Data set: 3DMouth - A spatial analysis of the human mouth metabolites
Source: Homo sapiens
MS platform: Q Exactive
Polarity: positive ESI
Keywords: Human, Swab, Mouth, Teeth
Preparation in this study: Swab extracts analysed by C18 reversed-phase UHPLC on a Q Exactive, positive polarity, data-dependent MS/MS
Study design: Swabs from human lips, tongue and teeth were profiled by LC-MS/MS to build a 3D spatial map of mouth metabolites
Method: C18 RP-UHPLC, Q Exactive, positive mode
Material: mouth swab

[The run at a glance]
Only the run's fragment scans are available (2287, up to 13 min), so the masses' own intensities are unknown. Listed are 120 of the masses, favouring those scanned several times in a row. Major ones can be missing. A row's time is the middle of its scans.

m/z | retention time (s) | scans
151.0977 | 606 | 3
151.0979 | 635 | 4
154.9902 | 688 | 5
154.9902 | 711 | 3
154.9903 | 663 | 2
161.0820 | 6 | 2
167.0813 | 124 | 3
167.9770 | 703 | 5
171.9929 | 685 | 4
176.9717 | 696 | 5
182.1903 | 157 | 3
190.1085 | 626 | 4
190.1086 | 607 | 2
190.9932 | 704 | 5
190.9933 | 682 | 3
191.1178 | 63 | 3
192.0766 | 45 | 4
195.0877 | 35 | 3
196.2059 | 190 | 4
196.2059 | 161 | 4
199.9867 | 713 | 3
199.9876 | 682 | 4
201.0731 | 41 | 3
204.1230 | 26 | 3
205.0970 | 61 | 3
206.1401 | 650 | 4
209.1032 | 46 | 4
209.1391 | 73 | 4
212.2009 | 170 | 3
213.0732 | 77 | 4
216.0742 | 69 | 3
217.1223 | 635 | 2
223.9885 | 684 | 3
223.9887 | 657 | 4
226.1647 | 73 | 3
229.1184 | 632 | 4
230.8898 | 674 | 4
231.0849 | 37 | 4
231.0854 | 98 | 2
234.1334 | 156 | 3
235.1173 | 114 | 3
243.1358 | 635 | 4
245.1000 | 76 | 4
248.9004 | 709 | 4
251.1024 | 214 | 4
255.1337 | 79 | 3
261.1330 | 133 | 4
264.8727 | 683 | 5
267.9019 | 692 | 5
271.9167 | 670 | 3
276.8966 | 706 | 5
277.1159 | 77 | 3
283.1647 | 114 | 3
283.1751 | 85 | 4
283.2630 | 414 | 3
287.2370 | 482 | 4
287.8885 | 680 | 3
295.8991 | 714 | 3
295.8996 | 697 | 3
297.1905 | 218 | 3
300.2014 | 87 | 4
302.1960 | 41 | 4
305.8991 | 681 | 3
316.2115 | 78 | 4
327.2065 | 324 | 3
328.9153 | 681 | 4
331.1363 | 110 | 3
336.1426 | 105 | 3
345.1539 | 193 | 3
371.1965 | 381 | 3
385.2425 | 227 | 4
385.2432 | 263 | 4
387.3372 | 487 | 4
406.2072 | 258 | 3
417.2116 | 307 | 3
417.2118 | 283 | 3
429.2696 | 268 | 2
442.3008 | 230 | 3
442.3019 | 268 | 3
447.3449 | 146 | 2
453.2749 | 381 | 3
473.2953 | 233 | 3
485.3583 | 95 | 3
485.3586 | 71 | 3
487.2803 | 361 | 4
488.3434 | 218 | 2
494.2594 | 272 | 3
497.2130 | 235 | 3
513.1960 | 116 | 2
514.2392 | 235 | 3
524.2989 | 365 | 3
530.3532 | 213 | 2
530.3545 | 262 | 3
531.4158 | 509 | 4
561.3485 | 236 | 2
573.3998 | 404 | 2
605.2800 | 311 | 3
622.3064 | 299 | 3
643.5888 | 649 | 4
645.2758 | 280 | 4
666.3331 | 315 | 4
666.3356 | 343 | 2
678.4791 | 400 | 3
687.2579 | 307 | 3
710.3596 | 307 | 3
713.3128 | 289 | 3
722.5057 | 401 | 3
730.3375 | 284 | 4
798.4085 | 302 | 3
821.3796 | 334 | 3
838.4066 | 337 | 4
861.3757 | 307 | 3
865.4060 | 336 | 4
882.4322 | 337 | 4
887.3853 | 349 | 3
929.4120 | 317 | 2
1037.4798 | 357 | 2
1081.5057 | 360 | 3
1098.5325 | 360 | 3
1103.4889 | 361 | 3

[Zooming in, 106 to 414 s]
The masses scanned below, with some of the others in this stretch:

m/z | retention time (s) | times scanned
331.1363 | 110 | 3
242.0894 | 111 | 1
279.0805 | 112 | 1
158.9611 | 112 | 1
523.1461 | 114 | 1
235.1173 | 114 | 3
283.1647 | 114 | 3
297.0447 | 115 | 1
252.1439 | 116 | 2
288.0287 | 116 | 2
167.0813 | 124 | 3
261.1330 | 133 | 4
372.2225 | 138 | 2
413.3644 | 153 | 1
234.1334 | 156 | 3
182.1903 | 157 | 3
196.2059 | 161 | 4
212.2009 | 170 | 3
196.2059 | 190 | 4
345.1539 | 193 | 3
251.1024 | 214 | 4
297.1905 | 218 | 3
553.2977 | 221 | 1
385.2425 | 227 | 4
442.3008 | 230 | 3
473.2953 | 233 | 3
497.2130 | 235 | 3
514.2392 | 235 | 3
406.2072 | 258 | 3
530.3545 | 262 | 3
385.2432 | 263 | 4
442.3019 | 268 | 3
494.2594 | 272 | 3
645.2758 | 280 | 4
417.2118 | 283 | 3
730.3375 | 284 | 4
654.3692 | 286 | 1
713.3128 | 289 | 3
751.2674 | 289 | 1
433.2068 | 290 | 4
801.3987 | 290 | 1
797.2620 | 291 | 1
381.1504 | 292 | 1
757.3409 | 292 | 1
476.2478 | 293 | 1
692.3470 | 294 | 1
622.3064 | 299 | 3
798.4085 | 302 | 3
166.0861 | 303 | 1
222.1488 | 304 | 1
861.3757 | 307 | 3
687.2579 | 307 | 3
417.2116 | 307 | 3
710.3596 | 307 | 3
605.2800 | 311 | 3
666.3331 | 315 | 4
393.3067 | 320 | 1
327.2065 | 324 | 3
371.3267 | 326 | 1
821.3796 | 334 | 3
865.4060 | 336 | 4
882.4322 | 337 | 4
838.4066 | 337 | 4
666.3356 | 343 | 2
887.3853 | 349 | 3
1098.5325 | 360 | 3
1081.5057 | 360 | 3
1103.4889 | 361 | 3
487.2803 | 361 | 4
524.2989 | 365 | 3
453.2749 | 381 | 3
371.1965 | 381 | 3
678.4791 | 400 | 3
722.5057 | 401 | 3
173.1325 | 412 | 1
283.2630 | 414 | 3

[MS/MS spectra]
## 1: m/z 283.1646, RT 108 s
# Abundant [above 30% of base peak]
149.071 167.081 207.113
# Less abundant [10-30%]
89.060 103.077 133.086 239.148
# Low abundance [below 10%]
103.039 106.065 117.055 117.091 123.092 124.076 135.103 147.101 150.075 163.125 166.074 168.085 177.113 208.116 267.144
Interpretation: Best ion formula, uncertain: C14H23N2O4+.
Assigned peaks: 103.039 C4H7O3+; 106.065 C7H8N+; 117.055 C5H9O3+; 117.091 C6H13O2+; 124.076 C7H10NO+; 147.101 C7H15O3+; 149.071 C8H9N2O+; 167.081 C8H11N2O2+; 207.113 C11H15N2O2+ (C3H8O2 lost)

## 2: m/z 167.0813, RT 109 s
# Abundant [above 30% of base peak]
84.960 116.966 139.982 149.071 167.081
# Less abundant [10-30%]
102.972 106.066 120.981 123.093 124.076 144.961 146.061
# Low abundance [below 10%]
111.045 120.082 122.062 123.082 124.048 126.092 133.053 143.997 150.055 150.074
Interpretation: C8H11N2O2+; most likely C8H10N2O2 as [M+H]+. No structure assigned. Some main peaks are unassigned, so the spectrum may be mixed.

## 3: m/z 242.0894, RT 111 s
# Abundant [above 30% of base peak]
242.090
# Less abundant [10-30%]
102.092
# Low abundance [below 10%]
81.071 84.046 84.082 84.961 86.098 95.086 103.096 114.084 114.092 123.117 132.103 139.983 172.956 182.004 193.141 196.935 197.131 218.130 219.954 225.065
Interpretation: Ion formula C11H13N3NaO2+; adduct and structure open. Another ion of the same compound would help confirm this.

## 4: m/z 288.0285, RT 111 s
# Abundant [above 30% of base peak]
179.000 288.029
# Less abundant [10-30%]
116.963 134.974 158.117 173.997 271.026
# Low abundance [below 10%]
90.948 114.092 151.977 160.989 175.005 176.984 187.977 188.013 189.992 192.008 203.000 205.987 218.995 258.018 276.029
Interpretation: Reads as iron adduct ion (FeC10H16O6+).

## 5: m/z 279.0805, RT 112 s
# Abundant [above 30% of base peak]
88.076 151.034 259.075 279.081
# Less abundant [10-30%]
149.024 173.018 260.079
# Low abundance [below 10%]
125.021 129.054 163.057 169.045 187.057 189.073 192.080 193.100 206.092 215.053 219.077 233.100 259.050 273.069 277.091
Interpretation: Neutral losses: HF to 259.075. Small ions: 88.076 C4H10NO+.

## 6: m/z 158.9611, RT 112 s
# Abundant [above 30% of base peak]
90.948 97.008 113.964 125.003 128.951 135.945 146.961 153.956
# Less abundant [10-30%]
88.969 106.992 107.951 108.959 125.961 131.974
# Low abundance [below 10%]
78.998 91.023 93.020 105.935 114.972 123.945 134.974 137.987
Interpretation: Reads as inorganic or metal-containing ion.

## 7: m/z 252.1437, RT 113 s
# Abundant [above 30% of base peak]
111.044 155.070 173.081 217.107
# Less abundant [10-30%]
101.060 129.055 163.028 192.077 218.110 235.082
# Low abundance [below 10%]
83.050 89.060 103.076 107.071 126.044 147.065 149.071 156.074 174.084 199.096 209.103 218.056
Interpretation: [M+NH4]+ of C10H18O6; a weak lead is 6-[2-(2-hydroxyethoxy)ethoxy]-6-oxohexanoic acid, O=C(O)CCCCC(=O)OCCOCCO or something close to it.
Assigned peaks: 83.050 C5H7O+; 89.060 C4H9O2+; 101.060 C5H9O2+; 103.076 C5H11O2+; 107.071 C4H11O3+; 111.044 C6H7O2+; 129.055 C6H9O3+; 147.065 C6H11O4+; 173.081 C8H13O4+; 199.096 C10H15O4+ (2 H2O + NH3 lost); 217.107 C10H17O5+ (H2O + NH3 lost)
Chance of each structure for C10H18O6 [M+NH4]+: 6-[2-(2-hydroxyethoxy)ethoxy]-6-oxohexanoic acid, O=C(O)CCCCC(=O)OCCOCCO (0.41); bis(2-hydroxyethyl) hexanedioate, O=C(CCCCC(=O)OCCO)OCCO (0.22); bis(2-hydroxyethyl) 3-methylpentanedioate, CC(CC(=O)OCCO)CC(=O)OCCO (0.04); something else (0.33)

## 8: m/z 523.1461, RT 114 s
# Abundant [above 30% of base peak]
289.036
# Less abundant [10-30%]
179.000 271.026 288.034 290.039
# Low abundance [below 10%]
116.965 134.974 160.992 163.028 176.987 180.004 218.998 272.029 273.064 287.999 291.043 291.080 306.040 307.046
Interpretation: Unassigned.

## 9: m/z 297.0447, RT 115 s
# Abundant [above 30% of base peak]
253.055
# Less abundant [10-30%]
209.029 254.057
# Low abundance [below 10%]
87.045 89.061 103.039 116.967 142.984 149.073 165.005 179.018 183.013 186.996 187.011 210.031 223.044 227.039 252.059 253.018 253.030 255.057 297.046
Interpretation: Neutral losses: CO2 to 253.055.

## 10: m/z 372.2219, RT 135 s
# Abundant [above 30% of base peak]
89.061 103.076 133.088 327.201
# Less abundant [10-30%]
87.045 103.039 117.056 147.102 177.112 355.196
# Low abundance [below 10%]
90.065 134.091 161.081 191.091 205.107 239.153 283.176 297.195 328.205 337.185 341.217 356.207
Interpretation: C15H34NO9+; most likely C15H30O9 as [M+NH4]+. No structure assigned.

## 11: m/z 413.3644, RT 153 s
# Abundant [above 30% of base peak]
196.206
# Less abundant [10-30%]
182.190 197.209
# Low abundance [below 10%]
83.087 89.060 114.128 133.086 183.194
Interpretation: Small ions: 114.128 C7H16N+. Ranked ion formulas (unconfirmed): C26H45N4+ 0.13.

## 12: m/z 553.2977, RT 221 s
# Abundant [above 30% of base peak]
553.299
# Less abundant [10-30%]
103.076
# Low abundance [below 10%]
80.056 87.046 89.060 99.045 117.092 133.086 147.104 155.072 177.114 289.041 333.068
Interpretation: C24H50KO11+; most likely C24H50O11 as [M+K]+. No structure assigned. Class: Organooxygen compounds. Another ion of the same compound would help confirm this.
Assigned peaks: 89.060 C4H9O2+; 99.045 C5H7O2+; 103.076 C5H11O2+; 117.092 C6H13O2+; 133.086 C6H13O3+; 553.299 C24H50KO11+ (precursor)

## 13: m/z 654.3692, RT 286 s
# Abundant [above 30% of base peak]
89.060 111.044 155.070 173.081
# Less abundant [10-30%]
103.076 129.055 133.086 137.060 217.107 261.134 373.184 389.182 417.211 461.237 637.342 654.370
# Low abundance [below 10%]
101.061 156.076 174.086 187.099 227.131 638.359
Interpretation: Formula C30H52O14 ([M+NH4]+), rings plus double bonds: 5. No structure assigned.
Assigned peaks: 89.060 C4H9O2+; 103.076 C5H11O2+; 111.044 C6H7O2+; 129.055 C6H9O3+; 133.086 C6H13O3+; 137.060 C8H9O2+; 173.081 C8H13O4+; 217.107 C10H17O5+; 261.134 C12H21O6+; 389.182 C18H29O9+; 417.211 C20H33O9+; 461.237 C22H37O10+; 637.342 C30H53O14+ (NH3 lost); 654.370 C30H56NO14+ (precursor)

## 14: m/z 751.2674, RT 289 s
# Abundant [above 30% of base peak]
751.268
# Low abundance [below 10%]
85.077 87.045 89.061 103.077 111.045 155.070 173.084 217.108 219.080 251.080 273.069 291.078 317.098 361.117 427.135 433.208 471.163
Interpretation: Small ions: 111.045 C6H7O2+, 87.045 C4H7O2+.

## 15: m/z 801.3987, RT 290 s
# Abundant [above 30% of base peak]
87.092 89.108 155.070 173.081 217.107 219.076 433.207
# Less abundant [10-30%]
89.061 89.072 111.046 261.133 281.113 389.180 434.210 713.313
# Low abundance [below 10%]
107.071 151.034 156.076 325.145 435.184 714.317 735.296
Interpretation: Small ions: 107.071 C4H11O3+, 89.108 C4H13N2+, 89.072 C3H9N2O+, 87.092 C4H11N2+.

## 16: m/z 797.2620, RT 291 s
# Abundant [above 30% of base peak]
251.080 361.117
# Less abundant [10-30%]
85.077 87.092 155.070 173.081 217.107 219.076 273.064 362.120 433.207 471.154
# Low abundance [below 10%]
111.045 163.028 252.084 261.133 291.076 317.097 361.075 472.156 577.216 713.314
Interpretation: Small ions: 111.045 C6H7O2+, 87.092 C4H11N2+, 85.077 C4H9N2+.

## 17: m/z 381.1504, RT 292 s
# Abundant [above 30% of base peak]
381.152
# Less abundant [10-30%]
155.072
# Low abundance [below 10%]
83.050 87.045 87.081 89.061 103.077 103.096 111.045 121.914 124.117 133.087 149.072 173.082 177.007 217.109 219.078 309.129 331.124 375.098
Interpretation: Small ions: 111.045 C6H7O2+, 87.081 C5H11O+, 83.050 C5H7O+.

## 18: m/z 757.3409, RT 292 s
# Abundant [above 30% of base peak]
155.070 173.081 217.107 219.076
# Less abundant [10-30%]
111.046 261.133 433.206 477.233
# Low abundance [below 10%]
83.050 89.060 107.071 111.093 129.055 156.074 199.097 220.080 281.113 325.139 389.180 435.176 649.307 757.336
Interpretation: Small ions: 107.071 C4H11O3+, 89.060 C4H9O2+, 83.050 C5H7O+.

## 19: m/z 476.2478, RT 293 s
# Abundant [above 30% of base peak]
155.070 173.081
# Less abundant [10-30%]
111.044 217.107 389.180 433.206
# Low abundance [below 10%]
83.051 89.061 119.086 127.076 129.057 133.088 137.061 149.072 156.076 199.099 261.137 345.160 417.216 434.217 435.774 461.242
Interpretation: Best ion formula, uncertain: C22H38NO10+. Another ion of the same compound would help confirm this.
Assigned peaks: 89.061 C4H9O2+; 111.044 C6H7O2+; 173.081 C8H13O4+; 217.107 C10H17O5+

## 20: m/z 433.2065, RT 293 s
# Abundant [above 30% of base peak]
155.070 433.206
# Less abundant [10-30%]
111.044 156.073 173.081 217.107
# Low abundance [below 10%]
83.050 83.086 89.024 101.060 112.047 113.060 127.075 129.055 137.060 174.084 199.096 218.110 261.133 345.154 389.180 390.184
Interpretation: [M+H]+ of C20H32O10; best candidate, uncertain: 1,4,7,14,17,20-hexaoxacyclohexacosane-8,13,21,26-tetrone, O=C1CCCCC(=O)OCCOCCOC(=O)CCCCC(=O)OCCOCCO1.
Assigned peaks: 83.050 C5H7O+; 111.044 C6H7O2+; 127.075 C7H11O2+; 173.081 C8H13O4+; 217.107 C10H17O5+; 389.180 C18H29O9+ (C2H4O lost); 433.206 C20H33O10+ (precursor)
Chance of each structure for C20H32O10 [M+H]+: 1,4,7,14,17,20-hexaoxacyclohexacosane-8,13,21,26-tetrone, O=C1CCCCC(=O)OCCOCCOC(=O)CCCCC(=O)OCCOCCO1 (0.67); something else (0.33)

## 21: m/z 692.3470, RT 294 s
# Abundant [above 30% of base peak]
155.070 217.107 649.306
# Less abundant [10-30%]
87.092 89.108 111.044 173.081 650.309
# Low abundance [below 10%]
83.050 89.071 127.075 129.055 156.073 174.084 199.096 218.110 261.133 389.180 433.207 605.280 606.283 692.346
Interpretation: Best ion formula, uncertain: C32H54NO15+. Another ion of the same compound would help confirm this.
Assigned peaks: 83.050 C5H7O+; 111.044 C6H7O2+; 127.075 C7H11O2+; 173.081 C8H13O4+; 217.107 C10H17O5+; 261.133 C12H21O6+; 389.180 C18H29O9+; 433.207 C20H33O10+; 605.280 C28H45O14+ (C4H9NO lost); 649.306 C30H49O15+ (C2H5N lost); 692.346 C32H54NO15+ (precursor)

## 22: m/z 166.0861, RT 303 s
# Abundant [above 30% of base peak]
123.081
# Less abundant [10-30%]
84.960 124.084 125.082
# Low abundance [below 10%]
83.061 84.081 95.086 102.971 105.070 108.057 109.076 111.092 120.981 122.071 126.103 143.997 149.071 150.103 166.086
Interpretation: Ion formula C9H12NO2+; adduct and structure open.
Assigned peaks: 95.086 C7H11+ (C2HNO2 lost); 123.081 C8H11O+ (HNCO lost); 166.086 C9H12NO2+ (precursor)

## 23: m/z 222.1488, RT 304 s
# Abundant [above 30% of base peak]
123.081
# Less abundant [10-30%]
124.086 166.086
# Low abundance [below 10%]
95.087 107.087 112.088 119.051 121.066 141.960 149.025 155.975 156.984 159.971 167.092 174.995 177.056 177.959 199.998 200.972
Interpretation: Neutral losses: C4H8 to 166.086. Ranked ion formulas (unconfirmed): C13H20NO2+ 0.70. Top candidate: [M+H]+ of C13H19NO2. If C13H20NO2+: assigned ions: 166.086 C9H12NO2+, 123.081 C8H11O+.

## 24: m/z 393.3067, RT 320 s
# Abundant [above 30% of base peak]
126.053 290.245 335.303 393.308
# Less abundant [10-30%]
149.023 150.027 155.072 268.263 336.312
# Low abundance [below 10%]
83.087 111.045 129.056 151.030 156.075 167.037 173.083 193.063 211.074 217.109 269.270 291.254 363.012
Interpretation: [M+Na]+ of C21H42N2O3; probably Myristamidopropyl betaine, CCCCCCCCCCCCCC(=O)NCCC[N+](C)(C)CC(=O)[O-] or a near isomer. Class: Carboxylic acids and derivatives.
Assigned peaks: 126.053 C4H9NNaO2+; 268.263 C17H34NO+; 290.245 C17H33NNaO+; 335.303 C19H40N2NaO+ (C2H2O2 lost); 393.308 C21H42N2NaO3+ (precursor)

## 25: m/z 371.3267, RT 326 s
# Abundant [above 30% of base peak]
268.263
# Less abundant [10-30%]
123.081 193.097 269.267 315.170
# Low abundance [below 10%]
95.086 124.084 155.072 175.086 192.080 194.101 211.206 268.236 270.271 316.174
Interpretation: Ion formula C21H43N2O3+; adduct and structure open.
Assigned peaks: 123.081 C8H11O+; 268.263 C17H34NO+

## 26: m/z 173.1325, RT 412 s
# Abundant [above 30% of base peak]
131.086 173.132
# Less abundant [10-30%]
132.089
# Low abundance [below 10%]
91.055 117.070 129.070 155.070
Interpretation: Best ion formula, uncertain: C13H17+.
Assigned peaks: 131.086 C10H11+ (C3H6 lost); 173.132 C13H17+ (precursor)

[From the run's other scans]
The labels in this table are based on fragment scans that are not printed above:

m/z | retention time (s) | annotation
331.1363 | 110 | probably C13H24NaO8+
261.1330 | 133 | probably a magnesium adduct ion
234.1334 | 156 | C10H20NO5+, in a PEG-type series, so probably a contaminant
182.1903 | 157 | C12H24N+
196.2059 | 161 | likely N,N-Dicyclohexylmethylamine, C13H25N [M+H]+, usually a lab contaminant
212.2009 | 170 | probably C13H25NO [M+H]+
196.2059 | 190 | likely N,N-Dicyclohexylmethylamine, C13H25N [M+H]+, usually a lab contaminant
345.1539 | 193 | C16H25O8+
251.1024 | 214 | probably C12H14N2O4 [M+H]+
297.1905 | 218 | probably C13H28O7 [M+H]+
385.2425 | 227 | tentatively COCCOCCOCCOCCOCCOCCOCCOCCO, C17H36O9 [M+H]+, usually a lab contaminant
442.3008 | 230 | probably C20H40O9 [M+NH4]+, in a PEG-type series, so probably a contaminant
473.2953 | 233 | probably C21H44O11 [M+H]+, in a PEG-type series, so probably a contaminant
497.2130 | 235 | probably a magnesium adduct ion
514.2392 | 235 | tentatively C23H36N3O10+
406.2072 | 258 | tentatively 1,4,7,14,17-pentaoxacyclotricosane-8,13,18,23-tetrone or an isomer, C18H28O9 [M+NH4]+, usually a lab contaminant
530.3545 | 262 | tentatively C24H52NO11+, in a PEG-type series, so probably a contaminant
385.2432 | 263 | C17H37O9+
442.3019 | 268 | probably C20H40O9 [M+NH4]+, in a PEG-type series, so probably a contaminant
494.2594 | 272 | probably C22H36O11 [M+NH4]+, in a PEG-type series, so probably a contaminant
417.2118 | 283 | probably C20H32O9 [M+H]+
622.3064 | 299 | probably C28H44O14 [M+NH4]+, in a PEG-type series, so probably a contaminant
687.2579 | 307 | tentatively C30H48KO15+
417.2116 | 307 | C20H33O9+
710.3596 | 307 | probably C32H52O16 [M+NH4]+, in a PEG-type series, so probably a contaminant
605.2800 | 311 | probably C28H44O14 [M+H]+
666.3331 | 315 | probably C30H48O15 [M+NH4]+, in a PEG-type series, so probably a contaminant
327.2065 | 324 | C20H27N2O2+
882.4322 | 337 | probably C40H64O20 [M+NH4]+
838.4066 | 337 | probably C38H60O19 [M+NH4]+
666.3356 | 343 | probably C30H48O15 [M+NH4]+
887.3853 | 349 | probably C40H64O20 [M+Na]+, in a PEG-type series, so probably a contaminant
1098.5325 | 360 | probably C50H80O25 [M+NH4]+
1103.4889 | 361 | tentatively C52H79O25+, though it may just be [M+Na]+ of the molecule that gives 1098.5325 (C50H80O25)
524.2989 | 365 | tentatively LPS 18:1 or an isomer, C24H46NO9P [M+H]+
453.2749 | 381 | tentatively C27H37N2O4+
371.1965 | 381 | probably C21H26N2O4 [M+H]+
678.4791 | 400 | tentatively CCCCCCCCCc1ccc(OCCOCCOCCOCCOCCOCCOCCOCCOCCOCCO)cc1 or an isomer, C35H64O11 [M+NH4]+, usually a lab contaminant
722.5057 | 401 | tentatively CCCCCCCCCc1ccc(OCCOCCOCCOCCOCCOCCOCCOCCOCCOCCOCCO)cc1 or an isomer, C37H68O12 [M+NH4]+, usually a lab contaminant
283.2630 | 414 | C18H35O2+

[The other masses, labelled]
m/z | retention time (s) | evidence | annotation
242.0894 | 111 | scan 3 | probably C11H13N3NaO2+
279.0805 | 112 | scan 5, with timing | probably [M+2Na-H]+ of the molecule that gives 252.1439 (C10H18O6), usually a lab contaminant
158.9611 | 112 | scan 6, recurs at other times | probably an inorganic or metal-containing ion (perhaps background, or a peak's tail)
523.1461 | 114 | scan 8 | unlabelled
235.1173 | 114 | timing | probably [M+H]+ of the molecule that gives 252.1439 (C10H18O6), usually a lab contaminant
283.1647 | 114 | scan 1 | tentatively C14H23N2O4+
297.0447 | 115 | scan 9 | unlabelled
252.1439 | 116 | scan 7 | tentatively 6-[2-(2-hydroxyethoxy)ethoxy]-6-oxohexanoic acid or an isomer, C10H18O6 [M+NH4]+, usually a lab contaminant
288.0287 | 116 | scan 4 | probably an iron adduct ion
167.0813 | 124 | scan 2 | probably C8H10N2O2 [M+H]+ (the spectrum may be mixed)
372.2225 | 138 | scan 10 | probably C15H30O9 [M+NH4]+
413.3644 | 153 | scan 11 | unlabelled
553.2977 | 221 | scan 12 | probably C24H50O11 [M+K]+
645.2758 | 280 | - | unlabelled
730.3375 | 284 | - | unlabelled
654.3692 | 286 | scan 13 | probably C30H52O14 [M+NH4]+
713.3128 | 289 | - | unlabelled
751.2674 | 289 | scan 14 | unlabelled
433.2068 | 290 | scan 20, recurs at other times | tentatively 1,4,7,14,17,20-hexaoxacyclohexacosane-8,13,21,26-tetrone, C20H32O10 [M+H]+, usually a lab contaminant (perhaps background, or a peak's tail)
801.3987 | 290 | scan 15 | unlabelled
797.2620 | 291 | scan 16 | unlabelled
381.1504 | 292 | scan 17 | unlabelled
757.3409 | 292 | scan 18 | unlabelled
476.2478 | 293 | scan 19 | tentatively C22H38NO10+
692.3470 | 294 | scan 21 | tentatively C32H54NO15+
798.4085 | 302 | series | likely a PEG-type polymer or detergent, one of a series with steps of C2H4O
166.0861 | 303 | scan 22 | C9H12NO2+
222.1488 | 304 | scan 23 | unlabelled
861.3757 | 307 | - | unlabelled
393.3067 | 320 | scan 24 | likely Myristamidopropyl betaine or an isomer, C21H42N2O3 [M+Na]+, usually a lab contaminant
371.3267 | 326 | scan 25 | C21H43N2O3+
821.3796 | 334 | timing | probably [M+H]+ of the molecule that gives 838.4066 (C38H60O19)
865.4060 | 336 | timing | probably [M+H]+ of the molecule that gives 882.4322 (C40H64O20)
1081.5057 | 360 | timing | probably [M+H]+ of the molecule that gives 1098.5325 (C50H80O25)
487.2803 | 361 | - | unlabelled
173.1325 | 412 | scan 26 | tentatively C13H17+

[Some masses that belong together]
- At 116 s, 3 masses probably come from one molecule, tentatively 6-[2-(2-hydroxyethoxy)ethoxy]-6-oxohexanoic acid or an isomer (C10H18O6), usually a lab contaminant: 252.1439 [M+NH4]+, 235.1173 [M+H]+ and 279.0805 [M+2Na-H]+.
- At 337 s, 2 masses probably come from one molecule, C40H64O20: 882.4322 [M+NH4]+ and 865.4060 [M+H]+.
- At 337 s, 2 masses probably come from one molecule, C38H60O19: 838.4066 [M+NH4]+ and 821.3796 [M+H]+.
- At 360 s, 2 masses probably come from one molecule, C50H80O25: 1098.5325 [M+NH4]+ and 1081.5057 [M+H]+.